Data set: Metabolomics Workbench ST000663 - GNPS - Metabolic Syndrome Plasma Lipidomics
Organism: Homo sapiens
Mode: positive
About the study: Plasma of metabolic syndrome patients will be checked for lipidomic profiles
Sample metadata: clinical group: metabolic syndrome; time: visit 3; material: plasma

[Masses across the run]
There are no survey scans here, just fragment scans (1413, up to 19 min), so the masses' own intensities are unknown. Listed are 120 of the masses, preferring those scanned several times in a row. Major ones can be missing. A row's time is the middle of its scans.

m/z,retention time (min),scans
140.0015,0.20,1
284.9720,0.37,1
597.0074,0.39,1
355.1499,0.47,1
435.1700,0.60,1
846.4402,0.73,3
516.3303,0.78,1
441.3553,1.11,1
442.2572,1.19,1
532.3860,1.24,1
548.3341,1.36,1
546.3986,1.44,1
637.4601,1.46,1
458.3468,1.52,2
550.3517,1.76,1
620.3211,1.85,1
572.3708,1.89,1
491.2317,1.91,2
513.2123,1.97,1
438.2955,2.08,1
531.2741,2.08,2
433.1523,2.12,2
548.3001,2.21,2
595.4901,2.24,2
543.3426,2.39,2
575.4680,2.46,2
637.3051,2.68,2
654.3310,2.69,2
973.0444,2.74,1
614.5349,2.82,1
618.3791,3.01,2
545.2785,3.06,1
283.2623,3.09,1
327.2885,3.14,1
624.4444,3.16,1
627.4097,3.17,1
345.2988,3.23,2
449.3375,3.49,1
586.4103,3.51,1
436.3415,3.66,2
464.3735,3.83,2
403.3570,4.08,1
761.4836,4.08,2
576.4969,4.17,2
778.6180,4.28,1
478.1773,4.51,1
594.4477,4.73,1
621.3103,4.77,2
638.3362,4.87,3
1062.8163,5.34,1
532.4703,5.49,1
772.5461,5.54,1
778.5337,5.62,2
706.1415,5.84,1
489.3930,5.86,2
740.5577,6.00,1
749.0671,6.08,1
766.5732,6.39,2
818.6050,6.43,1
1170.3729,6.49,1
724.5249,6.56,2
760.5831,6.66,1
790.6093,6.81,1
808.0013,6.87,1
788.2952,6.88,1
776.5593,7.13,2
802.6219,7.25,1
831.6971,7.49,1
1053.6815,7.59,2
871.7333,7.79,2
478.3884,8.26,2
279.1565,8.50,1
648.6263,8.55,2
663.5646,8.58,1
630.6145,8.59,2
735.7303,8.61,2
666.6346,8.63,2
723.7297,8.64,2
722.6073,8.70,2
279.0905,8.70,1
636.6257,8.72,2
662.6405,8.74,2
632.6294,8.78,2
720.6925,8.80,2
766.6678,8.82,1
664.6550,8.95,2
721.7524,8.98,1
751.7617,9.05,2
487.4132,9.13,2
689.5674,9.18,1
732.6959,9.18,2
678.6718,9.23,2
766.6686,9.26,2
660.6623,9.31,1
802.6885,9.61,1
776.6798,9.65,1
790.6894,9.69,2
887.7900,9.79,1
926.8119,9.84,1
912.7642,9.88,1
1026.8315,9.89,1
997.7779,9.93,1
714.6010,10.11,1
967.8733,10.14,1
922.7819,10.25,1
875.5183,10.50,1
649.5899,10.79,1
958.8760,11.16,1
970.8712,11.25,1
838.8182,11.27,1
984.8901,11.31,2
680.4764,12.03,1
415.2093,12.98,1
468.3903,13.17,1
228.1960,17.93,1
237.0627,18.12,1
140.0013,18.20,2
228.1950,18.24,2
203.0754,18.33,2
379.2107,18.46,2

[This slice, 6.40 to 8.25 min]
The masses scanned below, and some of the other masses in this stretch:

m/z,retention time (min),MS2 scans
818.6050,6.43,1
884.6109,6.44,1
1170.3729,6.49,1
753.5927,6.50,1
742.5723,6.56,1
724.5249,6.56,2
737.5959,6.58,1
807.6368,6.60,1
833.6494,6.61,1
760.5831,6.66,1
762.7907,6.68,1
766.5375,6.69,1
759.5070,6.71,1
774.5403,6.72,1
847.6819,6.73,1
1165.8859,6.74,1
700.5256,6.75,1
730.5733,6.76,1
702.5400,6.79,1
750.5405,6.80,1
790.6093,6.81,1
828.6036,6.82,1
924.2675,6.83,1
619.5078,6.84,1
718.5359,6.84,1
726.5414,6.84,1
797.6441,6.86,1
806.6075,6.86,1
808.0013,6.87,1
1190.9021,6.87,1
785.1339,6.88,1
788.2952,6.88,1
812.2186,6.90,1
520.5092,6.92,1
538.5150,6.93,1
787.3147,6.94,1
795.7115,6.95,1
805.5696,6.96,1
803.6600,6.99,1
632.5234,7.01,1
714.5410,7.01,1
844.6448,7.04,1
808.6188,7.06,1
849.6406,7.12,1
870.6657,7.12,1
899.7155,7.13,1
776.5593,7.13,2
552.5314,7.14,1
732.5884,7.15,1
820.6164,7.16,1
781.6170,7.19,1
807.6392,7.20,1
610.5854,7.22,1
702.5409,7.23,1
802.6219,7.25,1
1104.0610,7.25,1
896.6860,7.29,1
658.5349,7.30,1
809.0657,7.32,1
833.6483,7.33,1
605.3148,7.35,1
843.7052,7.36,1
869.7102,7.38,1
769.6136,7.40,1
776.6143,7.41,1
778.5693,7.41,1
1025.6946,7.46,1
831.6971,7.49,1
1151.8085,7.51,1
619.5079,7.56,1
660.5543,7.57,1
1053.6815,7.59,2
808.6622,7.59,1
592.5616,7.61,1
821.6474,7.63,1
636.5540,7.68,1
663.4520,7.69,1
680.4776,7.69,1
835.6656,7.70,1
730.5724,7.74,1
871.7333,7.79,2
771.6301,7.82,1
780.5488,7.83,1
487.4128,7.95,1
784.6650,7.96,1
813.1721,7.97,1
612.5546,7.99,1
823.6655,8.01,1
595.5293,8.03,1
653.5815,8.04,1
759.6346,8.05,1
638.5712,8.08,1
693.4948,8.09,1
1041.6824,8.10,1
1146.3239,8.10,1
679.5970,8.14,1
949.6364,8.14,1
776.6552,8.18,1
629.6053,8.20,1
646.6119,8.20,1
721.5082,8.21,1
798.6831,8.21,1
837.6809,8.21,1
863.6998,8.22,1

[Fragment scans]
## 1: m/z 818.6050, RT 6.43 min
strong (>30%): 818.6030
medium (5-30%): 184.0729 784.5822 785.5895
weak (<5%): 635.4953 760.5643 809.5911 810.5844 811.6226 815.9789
Lipid: PC O-40:7 (C48H84NO7P, [M+H]+).
Annotated peaks:
  184.0729 = C5H15NO4P+
  760.5643 = C45H79NO6P+ (C3H6O lost)
  784.5822 = C48H81O6P+•
  818.6030 = C48H85NO7P+ precursor

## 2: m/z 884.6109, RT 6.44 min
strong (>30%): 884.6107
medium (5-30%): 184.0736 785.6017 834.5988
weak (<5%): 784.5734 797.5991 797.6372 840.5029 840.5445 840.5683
phosphatidylcholine; PC 44:9; C52H86NO8P; [M+H]+. Sum composition; the individual chains are not resolved.
Annotated peaks:
  184.0736 = C5H15NO4P+
  834.5988 = C48H85NO8P+ (C4H2 lost)
  840.5683 = C50H81O8P+•
  884.6107 = C52H87NO8P+ precursor

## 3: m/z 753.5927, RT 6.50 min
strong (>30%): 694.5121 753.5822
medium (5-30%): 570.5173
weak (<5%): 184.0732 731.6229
Likely the lipid SM 36:1;O2 (C41H83N2O6P, [M+Na]+).
Annotated peaks:
  694.5121 = C38H74NNaO6P+ (C3H9N lost)
  753.5822 = C41H83N2NaO6P+ precursor

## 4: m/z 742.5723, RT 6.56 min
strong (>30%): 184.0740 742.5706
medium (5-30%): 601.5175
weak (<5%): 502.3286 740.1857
[M+H]+ of PC O-34:3, C42H80NO7P (rule-based lipid annotation).
Annotated peaks:
  184.0740 = C5H15NO4P+
  502.3286 = C26H49NO6P+
  601.5175 = C39H69O4+
  742.5706 = C42H81NO7P+ precursor

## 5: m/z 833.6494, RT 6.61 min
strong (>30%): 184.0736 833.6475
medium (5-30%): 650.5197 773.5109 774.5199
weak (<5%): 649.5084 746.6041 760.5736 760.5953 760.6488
A weak lead: SM 44:6;O2, C49H89N2O6P, [M+H]+.
Annotated peaks:
  184.0736 = C5H15NO4P+
  649.5084 = C38H70N2O4P+
  760.5953 = C46H83NO5P+ (C3H7NO lost)
  833.6475 = C49H90N2O6P+ precursor

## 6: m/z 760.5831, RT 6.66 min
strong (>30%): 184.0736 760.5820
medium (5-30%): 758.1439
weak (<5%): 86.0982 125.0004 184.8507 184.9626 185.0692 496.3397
phosphatidylcholine; PC 34:1; C42H82NO8P; [M+H]+. Only the total of carbons and double bonds is known.
Annotated peaks:
  125.0004 = C2H6O4P+
  184.0736 = C5H15NO4P+
  496.3397 = C24H51NO7P+
  760.5820 = C42H83NO8P+ precursor

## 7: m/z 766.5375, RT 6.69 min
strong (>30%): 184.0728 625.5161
The ion is C43H77NO8P+.

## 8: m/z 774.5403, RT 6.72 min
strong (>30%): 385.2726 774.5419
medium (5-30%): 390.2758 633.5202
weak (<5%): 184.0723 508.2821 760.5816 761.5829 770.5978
The ion is C45H77NO7P+. Class: Glycerophospholipids.
Annotated peaks:
  184.0723 = C5H15NO4P+
  390.2758 = C20H41NO4P+
  508.2821 = C27H43NO6P+
  774.5419 = C45H77NO7P+ precursor

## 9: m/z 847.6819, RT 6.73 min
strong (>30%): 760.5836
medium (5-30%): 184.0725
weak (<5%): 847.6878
Likely the lipid PC 39:1 (C47H92NO8P, [M+NH4]+). This scan alone may not settle the call.
Annotated peaks:
  184.0725 = C5H15NO4P+
  760.5836 = C42H83NO8P+ (C5H13N lost)
  847.6878 = C47H96N2O8P+ precursor

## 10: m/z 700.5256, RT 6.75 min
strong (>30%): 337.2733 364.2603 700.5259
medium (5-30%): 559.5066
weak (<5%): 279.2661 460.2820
A weak lead: PE O-34:3, C39H74NO7P, [M+H]+.
Annotated peaks:
  337.2733 = C21H37O3+
  364.2603 = C18H39NO4P+
  460.2820 = C23H43NO6P+
  559.5066 = C37H67O3+
  700.5259 = C39H75NO7P+ precursor

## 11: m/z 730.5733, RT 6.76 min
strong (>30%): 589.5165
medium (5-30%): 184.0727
Formula candidates: C41H81NO7P+, score 0.69; C48H76NO4+, score 0.15. Top candidate: [M+H]+ of C41H80NO7P. Assuming C41H81NO7P+: fragments: 589.5165 C38H69O4+, 184.0727 C5H15NO4P+. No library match.

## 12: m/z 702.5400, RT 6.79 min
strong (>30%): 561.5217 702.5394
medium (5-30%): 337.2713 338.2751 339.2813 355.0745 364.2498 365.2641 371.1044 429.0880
Likely formula C39H76NO7P ([M+H]+, ion C39H77NO7P+). Class: Glycerophospholipids.
Annotated peaks:
  337.2713 = C21H37O3+
  364.2498 = C21H34NO4+
  561.5217 = C37H69O3+
  702.5394 = C39H77NO7P+ precursor

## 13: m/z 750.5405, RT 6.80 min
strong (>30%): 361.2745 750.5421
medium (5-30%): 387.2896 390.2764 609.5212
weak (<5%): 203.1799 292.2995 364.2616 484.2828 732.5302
Likely formula C43H76NO7P ([M+H]+, ion C43H77NO7P+). Class: Glycerophospholipids.
Annotated peaks:
  203.1799 = C15H23+
  292.2995 = C20H38N+
  361.2745 = C23H37O3+
  387.2896 = C25H39O3+
  484.2828 = C25H43NO6P+
  732.5302 = C43H75NO6P+ (H2O lost)
  750.5421 = C43H77NO7P+ precursor

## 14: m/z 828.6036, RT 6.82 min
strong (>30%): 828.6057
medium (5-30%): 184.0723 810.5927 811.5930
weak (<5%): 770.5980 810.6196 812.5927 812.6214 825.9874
Ion formula probably C46H87NO9P+. This scan alone may not settle the call.

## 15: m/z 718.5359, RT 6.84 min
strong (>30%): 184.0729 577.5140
Ion formula probably C39H77NO8P+. Class: Glycerophospholipids.
Annotated peaks:
  184.0729 = C5H15NO4P+

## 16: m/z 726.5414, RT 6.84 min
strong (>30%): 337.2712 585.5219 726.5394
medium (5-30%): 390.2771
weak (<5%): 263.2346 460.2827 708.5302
The ion is C41H77NO7P+. Class: Glycerophospholipids.
Annotated peaks:
  460.2827 = C23H43NO6P+
  585.5219 = C39H69O3+
  708.5302 = C41H75NO6P+ (H2O lost)
  726.5394 = C41H77NO7P+ precursor

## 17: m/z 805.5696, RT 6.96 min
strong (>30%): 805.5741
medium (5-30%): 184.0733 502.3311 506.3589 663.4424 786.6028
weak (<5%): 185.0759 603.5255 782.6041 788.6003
Ion formula probably C42H82N2O10P+. This ion alone may not settle the call.
Annotated peaks:
  184.0733 = C5H15NO4P+
  502.3311 = C26H49NO6P+
  506.3589 = C26H53NO6P+
  805.5741 = C42H82N2O10P+ precursor

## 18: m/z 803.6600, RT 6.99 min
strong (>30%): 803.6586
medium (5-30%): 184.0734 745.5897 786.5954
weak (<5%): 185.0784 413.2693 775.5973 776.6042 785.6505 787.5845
Likely formula C45H91N2O7P ([M+H]+, ion C45H92N2O7P+).
Annotated peaks:
  184.0734 = C5H15NO4P+
  745.5897 = C41H82N2O7P+ (C4H10 lost)
  785.6505 = C45H90N2O6P+ (H2O lost)
  803.6586 = C45H92N2O7P+ precursor

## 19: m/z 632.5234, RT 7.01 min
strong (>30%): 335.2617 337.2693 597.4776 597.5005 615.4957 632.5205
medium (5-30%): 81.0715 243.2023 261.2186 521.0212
The ion is C39H70NO5+.

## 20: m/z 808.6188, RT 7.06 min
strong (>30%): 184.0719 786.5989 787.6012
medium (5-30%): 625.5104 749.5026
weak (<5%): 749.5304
Ion formula probably C45H88NNaO7P+. This ion alone may not settle the call.

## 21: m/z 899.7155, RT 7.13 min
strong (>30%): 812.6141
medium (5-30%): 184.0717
Ion formula probably C51H100N2O8P+.
Annotated peaks:
  812.6141 = C46H87NO8P+ (C5H13N lost)

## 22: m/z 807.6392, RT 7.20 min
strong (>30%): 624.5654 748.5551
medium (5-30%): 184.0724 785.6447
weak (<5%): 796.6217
Ion formula probably C45H89N2NaO6P+. This scan alone may not settle the call.

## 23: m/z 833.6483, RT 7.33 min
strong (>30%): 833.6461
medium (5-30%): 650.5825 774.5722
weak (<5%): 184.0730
Likely the lipid SM 42:3;O2 (C47H91N2O6P, [M+Na]+).
Annotated peaks:
  774.5722 = C44H82NNaO6P+ (C3H9N lost)
  833.6461 = C47H91N2NaO6P+ precursor

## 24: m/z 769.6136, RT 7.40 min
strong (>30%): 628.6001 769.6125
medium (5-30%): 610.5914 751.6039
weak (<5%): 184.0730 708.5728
Mass differences fit H2O to 751.6039, C2H8NO4P to 628.6001. No formula scored well. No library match.

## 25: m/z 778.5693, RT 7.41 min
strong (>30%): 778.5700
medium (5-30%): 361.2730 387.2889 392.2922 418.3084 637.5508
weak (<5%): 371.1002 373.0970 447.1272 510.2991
A weak lead: PE O-40:6, C45H80NO7P, [M+H]+.
Annotated peaks:
  361.2730 = C23H37O3+
  387.2889 = C25H39O3+
  510.2991 = C27H45NO6P+
  778.5700 = C45H81NO7P+ precursor

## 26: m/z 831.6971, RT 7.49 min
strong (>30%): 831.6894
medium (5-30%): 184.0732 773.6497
Likely formula C47H95N2O7P ([M+H]+, ion C47H96N2O7P+). This scan alone may not settle the call.
Annotated peaks:
  184.0732 = C5H15NO4P+
  773.6497 = C44H90N2O6P+ (C3H6O lost)
  831.6894 = C47H96N2O7P+ precursor

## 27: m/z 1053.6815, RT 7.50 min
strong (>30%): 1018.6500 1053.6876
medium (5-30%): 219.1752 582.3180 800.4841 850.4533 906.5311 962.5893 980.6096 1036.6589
Mass differences fit NH3 to 1036.6589, H2O + NH3 to 1018.6500. No formula scored well. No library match.

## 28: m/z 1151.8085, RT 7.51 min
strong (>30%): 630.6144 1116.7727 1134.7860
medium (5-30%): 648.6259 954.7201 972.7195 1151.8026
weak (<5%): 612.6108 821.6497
Likely formula C60H111NO18 ([M+NH4]+, ion C60H115N2O18+). Class: Sphingolipids.
Ranked candidates for C60H111NO18 [M+NH4]+:
  CCCCCCCCC=CCCCCCCCCCCCCCC(=O)NC(COC1OC(CO)C(OC2OC(CO)C(OC3OC(CO)C(O)C(O)C3O)C(O)C2O)C(O)C1O)C(O)C=CCCCCCCCCCCCCC 0.11
  iGb3Cer d18:1/24:1, CCCCCCCCC=CCCCCCCCCCCCCCC(=O)NC(COC1OC(CO)C(OC2OC(CO)C(O)C(OC3OC(CO)C(O)C(O)C3O)C2O)C(O)C1O)C(O)C=CCCCCCCCCCCCCC 0.05
  CCCCCCCCCC=CC(O)C(COC1OC(CO)C(OC2OC(CO)C(OC3OC(CO)C(O)C(O)C3O)C(O)C2O)C(O)C1O)NC(=O)CCCCCCCCCCCCCCCC=CCCCCCCCCCC 0.05
  CCCCCCCC=CC(O)C(COC1OC(CO)C(OC2OC(CO)C(OC3OC(CO)C(O)C(O)C3O)C(O)C2O)C(O)C1O)NC(=O)CCCCCCCCCCCCCCCCCC=CCCCCCCCCCC 0.05
  CCCCCC=CC(O)C(COC1OC(CO)C(OC2OC(CO)C(OC3OC(CO)C(O)C(O)C3O)C(O)C2O)C(O)C1O)NC(=O)CCCCCCCCCCCCCCCCCCCC=CCCCCCCCCCC 0.04
  other 0.70
Annotated peaks:
  648.6259 = C42H82NO3+
  954.7201 = C54H100NO12+
  1116.7727 = C60H110NO17+ (H2O + NH3 lost)
  1134.7860 = C60H112NO18+ (NH3 lost)
  1151.8026 = C60H115N2O18+ precursor

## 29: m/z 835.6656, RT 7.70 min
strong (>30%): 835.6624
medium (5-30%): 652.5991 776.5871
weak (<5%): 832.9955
The ion is C47H93N2NaO6P+. This scan alone may not settle the call.

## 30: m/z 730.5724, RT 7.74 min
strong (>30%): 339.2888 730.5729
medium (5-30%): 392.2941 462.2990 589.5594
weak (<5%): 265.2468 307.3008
A weak lead: PE O-36:2, C41H80NO7P, [M+H]+.
Annotated peaks:
  307.3008 = C21H39O+
  339.2888 = C21H39O3+
  462.2990 = C23H45NO6P+
  589.5594 = C39H73O3+
  730.5729 = C41H81NO7P+ precursor

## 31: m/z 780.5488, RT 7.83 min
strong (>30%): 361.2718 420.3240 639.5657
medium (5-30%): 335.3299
Ion formula probably C44H79NO8P+. Class: Glycerophospholipids.
Ranked candidates for C44H78NO8P [M+H]+:
  CCCCCC=CCC=CCC=CCC=CCCCC(=O)OC(COC=CCCCCCCCCC(C)C)COP(=O)(O)OCCNC(=O)CCCCC 0.10
  other 0.90
Annotated peaks:
  335.3299 = C23H43O+
  361.2718 = C23H37O3+

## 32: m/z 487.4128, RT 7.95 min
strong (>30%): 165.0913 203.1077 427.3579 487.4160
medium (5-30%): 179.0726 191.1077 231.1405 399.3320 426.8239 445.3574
Ion formula probably C32H55O3+. This scan alone may not settle the call.
Ranked candidates for C32H54O3 [M+H]+:
  C=CCOCc1c(O)c(C)c(C)c2c1CCC(C)(CCCC(C)CCCC(C)CCCC(C)C)O2 0.15
  Cc1c(C)c2c(c(C)c1OCC1CO1)CCC(C)(CCCC(C)CCCC(C)CCCC(C)C)O2 0.14
  Cc1c(C)c2c(c(C)c1O)CC(CC1CO1)C(C)(CCCC(C)CCCC(C)CCCC(C)C)O2 0.06
  Cc1c(C)c2c(c(C)c1O)CC(OC1CC1)C(C)(CCCC(C)CCCC(C)CCCC(C)C)O2 0.05
  other 0.60
Annotated peaks:
  165.0913 = C10H13O2+
  191.1077 = C12H15O2+
  203.1077 = C13H15O2+
  427.3579 = C29H47O2+ (C3H8O lost)
  487.4160 = C32H55O3+ precursor

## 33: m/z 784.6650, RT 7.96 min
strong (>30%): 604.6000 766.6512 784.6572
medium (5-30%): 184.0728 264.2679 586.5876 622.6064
Likely formula C46H89NO8 ([M+H]+, ion C46H90NO8+). Class: Sphingolipids.
Annotated peaks:
  264.2679 = C18H34N+
  604.6000 = C40H78NO2+
  766.6512 = C46H88NO7+ (H2O lost)
  784.6572 = C46H90NO8+ precursor

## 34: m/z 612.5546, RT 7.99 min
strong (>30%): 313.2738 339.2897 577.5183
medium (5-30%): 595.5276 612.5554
Fragments are those of a diacylglycerol. Mass fits DG 16:0_18:1, C37H70O5, as [M+NH4]+.
Annotated peaks:
  313.2738 = C19H37O3+
  339.2897 = C21H39O3+
  577.5183 = C37H69O4+ (H2O + NH3 lost)
  595.5276 = C37H71O5+ (NH3 lost)
  612.5554 = C37H74NO5+ precursor

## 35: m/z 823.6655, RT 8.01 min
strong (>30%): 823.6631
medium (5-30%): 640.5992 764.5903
Lipid SM 41:1;O2 (C46H93N2O6P, [M+Na]+); chains and positions are not fixed.
Annotated peaks:
  764.5903 = C43H84NNaO6P+ (C3H9N lost)
  823.6631 = C46H93N2NaO6P+ precursor

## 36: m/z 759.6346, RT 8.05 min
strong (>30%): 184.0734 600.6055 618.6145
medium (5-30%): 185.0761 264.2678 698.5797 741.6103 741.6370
Ion formula probably C43H88N2O6P+.
Annotated peaks:
  184.0734 = C5H15NO4P+
  264.2678 = C18H34N+
  600.6055 = C41H78NO+
  618.6145 = C41H80NO2+

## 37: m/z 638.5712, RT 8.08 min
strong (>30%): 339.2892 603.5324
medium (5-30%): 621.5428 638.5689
DG 18:1_18:1, C39H72O5, [M+NH4]+; diacylglycerol by its class-specific fragments.
Annotated peaks:
  339.2892 = C21H39O3+
  603.5324 = C39H71O4+ (H2O + NH3 lost)
  621.5428 = C39H73O5+ (NH3 lost)
  638.5689 = C39H76NO5+ precursor

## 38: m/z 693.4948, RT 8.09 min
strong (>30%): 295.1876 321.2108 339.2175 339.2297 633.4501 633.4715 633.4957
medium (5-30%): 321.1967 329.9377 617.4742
Formula candidates: C39H70N2O6P+, score 0.10. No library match.

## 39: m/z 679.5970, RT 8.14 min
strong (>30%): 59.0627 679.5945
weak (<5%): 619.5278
Ion formula probably C41H79N2O5+. This ion alone may not settle the call.

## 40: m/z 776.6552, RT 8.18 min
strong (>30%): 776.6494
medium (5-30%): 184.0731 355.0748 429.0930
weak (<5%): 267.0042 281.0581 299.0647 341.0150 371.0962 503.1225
A weak lead: PC O-36:0, C44H90NO7P, [M+H]+. This scan alone may not settle the call.
Annotated peaks:
  184.0731 = C5H15NO4P+
  776.6494 = C44H91NO7P+ precursor

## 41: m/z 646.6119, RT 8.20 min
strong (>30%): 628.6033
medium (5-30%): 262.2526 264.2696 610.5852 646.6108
Likely formula C42H79NO3 ([M+H]+, ion C42H80NO3+). Class: Sphingolipids.
Annotated peaks:
  262.2526 = C18H32N+
  264.2696 = C18H34N+
  628.6033 = C42H78NO2+ (H2O lost)
  646.6108 = C42H80NO3+ precursor

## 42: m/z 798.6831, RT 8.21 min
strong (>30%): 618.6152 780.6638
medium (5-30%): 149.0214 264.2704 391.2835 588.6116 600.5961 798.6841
The ion is C47H92NO8+.

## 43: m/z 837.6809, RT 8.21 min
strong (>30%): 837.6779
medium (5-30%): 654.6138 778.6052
Lipid SM 42:1;O2 (C47H95N2O6P, [M+Na]+); chains and positions are not fixed.
Annotated peaks:
  778.6052 = C44H86NNaO6P+ (C3H9N lost)
  837.6779 = C47H95N2NaO6P+ precursor

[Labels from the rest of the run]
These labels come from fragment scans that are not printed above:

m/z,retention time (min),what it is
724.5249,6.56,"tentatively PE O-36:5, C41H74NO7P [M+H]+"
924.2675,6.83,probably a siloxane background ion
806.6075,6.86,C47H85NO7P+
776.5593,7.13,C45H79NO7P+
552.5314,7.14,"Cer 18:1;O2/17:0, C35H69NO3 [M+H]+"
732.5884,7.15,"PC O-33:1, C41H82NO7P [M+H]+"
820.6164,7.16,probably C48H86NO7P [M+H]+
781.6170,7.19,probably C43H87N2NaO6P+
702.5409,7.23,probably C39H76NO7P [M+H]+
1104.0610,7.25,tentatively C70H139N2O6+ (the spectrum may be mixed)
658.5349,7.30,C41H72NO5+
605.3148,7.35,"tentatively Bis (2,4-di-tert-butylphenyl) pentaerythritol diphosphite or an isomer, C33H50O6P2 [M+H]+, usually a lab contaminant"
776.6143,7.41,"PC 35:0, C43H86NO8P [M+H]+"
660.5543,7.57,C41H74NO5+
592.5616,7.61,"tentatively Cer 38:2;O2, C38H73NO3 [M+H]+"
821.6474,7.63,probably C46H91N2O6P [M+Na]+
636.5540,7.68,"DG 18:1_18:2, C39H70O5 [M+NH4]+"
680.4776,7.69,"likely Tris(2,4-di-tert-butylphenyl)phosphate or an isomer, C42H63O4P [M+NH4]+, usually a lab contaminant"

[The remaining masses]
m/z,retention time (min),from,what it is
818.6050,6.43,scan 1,"PC O-40:7, C48H84NO7P [M+H]+"
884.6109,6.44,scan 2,"PC 44:9, C52H86NO8P [M+H]+"
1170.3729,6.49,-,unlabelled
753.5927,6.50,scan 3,"likely SM 36:1;O2, C41H83N2O6P [M+Na]+"
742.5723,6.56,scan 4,"PC O-34:3, C42H80NO7P [M+H]+"
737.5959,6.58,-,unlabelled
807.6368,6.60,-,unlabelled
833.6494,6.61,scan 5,"tentatively SM 44:6;O2, C49H89N2O6P [M+H]+"
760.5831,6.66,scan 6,"PC 34:1, C42H82NO8P [M+H]+"
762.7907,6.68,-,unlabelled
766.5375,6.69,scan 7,probably C43H77NO8P+
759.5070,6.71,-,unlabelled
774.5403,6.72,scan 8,C45H77NO7P+
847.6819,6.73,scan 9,"likely PC 39:1, C47H92NO8P [M+NH4]+"
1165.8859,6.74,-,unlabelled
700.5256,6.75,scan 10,"tentatively PE O-34:3, C39H74NO7P [M+H]+"
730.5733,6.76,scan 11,unlabelled
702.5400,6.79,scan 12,probably C39H76NO7P [M+H]+
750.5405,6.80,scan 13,probably C43H76NO7P [M+H]+
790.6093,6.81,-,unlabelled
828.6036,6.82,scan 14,tentatively C46H87NO9P+
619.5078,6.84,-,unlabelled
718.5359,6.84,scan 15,tentatively C39H77NO8P+
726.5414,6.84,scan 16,C41H77NO7P+
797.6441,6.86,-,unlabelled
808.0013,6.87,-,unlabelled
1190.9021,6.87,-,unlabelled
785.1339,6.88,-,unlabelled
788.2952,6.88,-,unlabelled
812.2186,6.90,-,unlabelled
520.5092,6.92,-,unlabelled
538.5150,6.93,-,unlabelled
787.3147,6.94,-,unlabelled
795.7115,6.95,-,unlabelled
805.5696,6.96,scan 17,tentatively C42H82N2O10P+
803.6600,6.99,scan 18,probably C45H91N2O7P [M+H]+
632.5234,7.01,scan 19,probably C39H70NO5+
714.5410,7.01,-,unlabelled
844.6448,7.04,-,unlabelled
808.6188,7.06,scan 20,tentatively C45H88NNaO7P+
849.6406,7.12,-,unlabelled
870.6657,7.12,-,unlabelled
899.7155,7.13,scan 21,tentatively C51H100N2O8P+
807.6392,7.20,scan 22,tentatively C45H89N2NaO6P+
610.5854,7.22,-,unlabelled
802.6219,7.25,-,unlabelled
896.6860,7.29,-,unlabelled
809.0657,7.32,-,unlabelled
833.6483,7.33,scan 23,"likely SM 42:3;O2, C47H91N2O6P [M+Na]+"
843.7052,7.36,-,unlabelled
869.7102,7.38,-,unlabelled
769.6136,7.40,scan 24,unlabelled
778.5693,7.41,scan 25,"tentatively PE O-40:6, C45H80NO7P [M+H]+"
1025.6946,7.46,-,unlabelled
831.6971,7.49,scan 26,probably C47H95N2O7P [M+H]+
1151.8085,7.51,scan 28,probably C60H111NO18 [M+NH4]+
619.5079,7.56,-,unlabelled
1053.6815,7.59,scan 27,unlabelled
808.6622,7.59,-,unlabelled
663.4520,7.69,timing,"probably [M+H]+ of the molecule that gives 680.4776 (likely Tris(2,4-di-tert-butylphenyl)phosphate or an isomer), usually a lab contaminant"
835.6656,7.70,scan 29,probably C47H93N2NaO6P+
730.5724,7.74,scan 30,"tentatively PE O-36:2, C41H80NO7P [M+H]+"
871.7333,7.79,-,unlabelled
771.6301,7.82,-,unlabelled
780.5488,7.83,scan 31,tentatively C44H79NO8P+
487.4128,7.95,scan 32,tentatively C32H55O3+
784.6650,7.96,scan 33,probably C46H89NO8 [M+H]+
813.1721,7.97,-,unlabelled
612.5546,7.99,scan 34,"DG 16:0_18:1, C37H70O5 [M+NH4]+"
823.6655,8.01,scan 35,"SM 41:1;O2, C46H93N2O6P [M+Na]+"
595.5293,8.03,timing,probably [M+H]+ of the molecule that gives 612.5546 (DG 16:0_18:1)
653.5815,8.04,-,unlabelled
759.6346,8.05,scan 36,tentatively C43H88N2O6P+
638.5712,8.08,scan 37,"DG 18:1_18:1, C39H72O5 [M+NH4]+"
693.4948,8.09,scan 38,unlabelled
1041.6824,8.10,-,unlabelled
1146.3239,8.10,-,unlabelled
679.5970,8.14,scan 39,tentatively C41H79N2O5+
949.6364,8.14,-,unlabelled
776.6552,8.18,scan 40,"tentatively PC O-36:0, C44H90NO7P [M+H]+"
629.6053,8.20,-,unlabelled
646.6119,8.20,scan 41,probably C42H79NO3 [M+H]+
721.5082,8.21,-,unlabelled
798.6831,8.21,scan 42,probably C47H92NO8+
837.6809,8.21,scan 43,"SM 42:1;O2, C47H95N2O6P [M+Na]+"
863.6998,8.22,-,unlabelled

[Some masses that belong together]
- At 7.69 min, 2 masses probably come from one molecule, likely Tris(2,4-di-tert-butylphenyl)phosphate or an isomer (C42H63O4P), usually a lab contaminant: 680.4776 [M+NH4]+ and 663.4520 [M+H]+.
- At 7.99 min, 2 masses probably come from one molecule, DG 16:0_18:1 (C37H70O5): 612.5546 [M+NH4]+ and 595.5293 [M+H]+.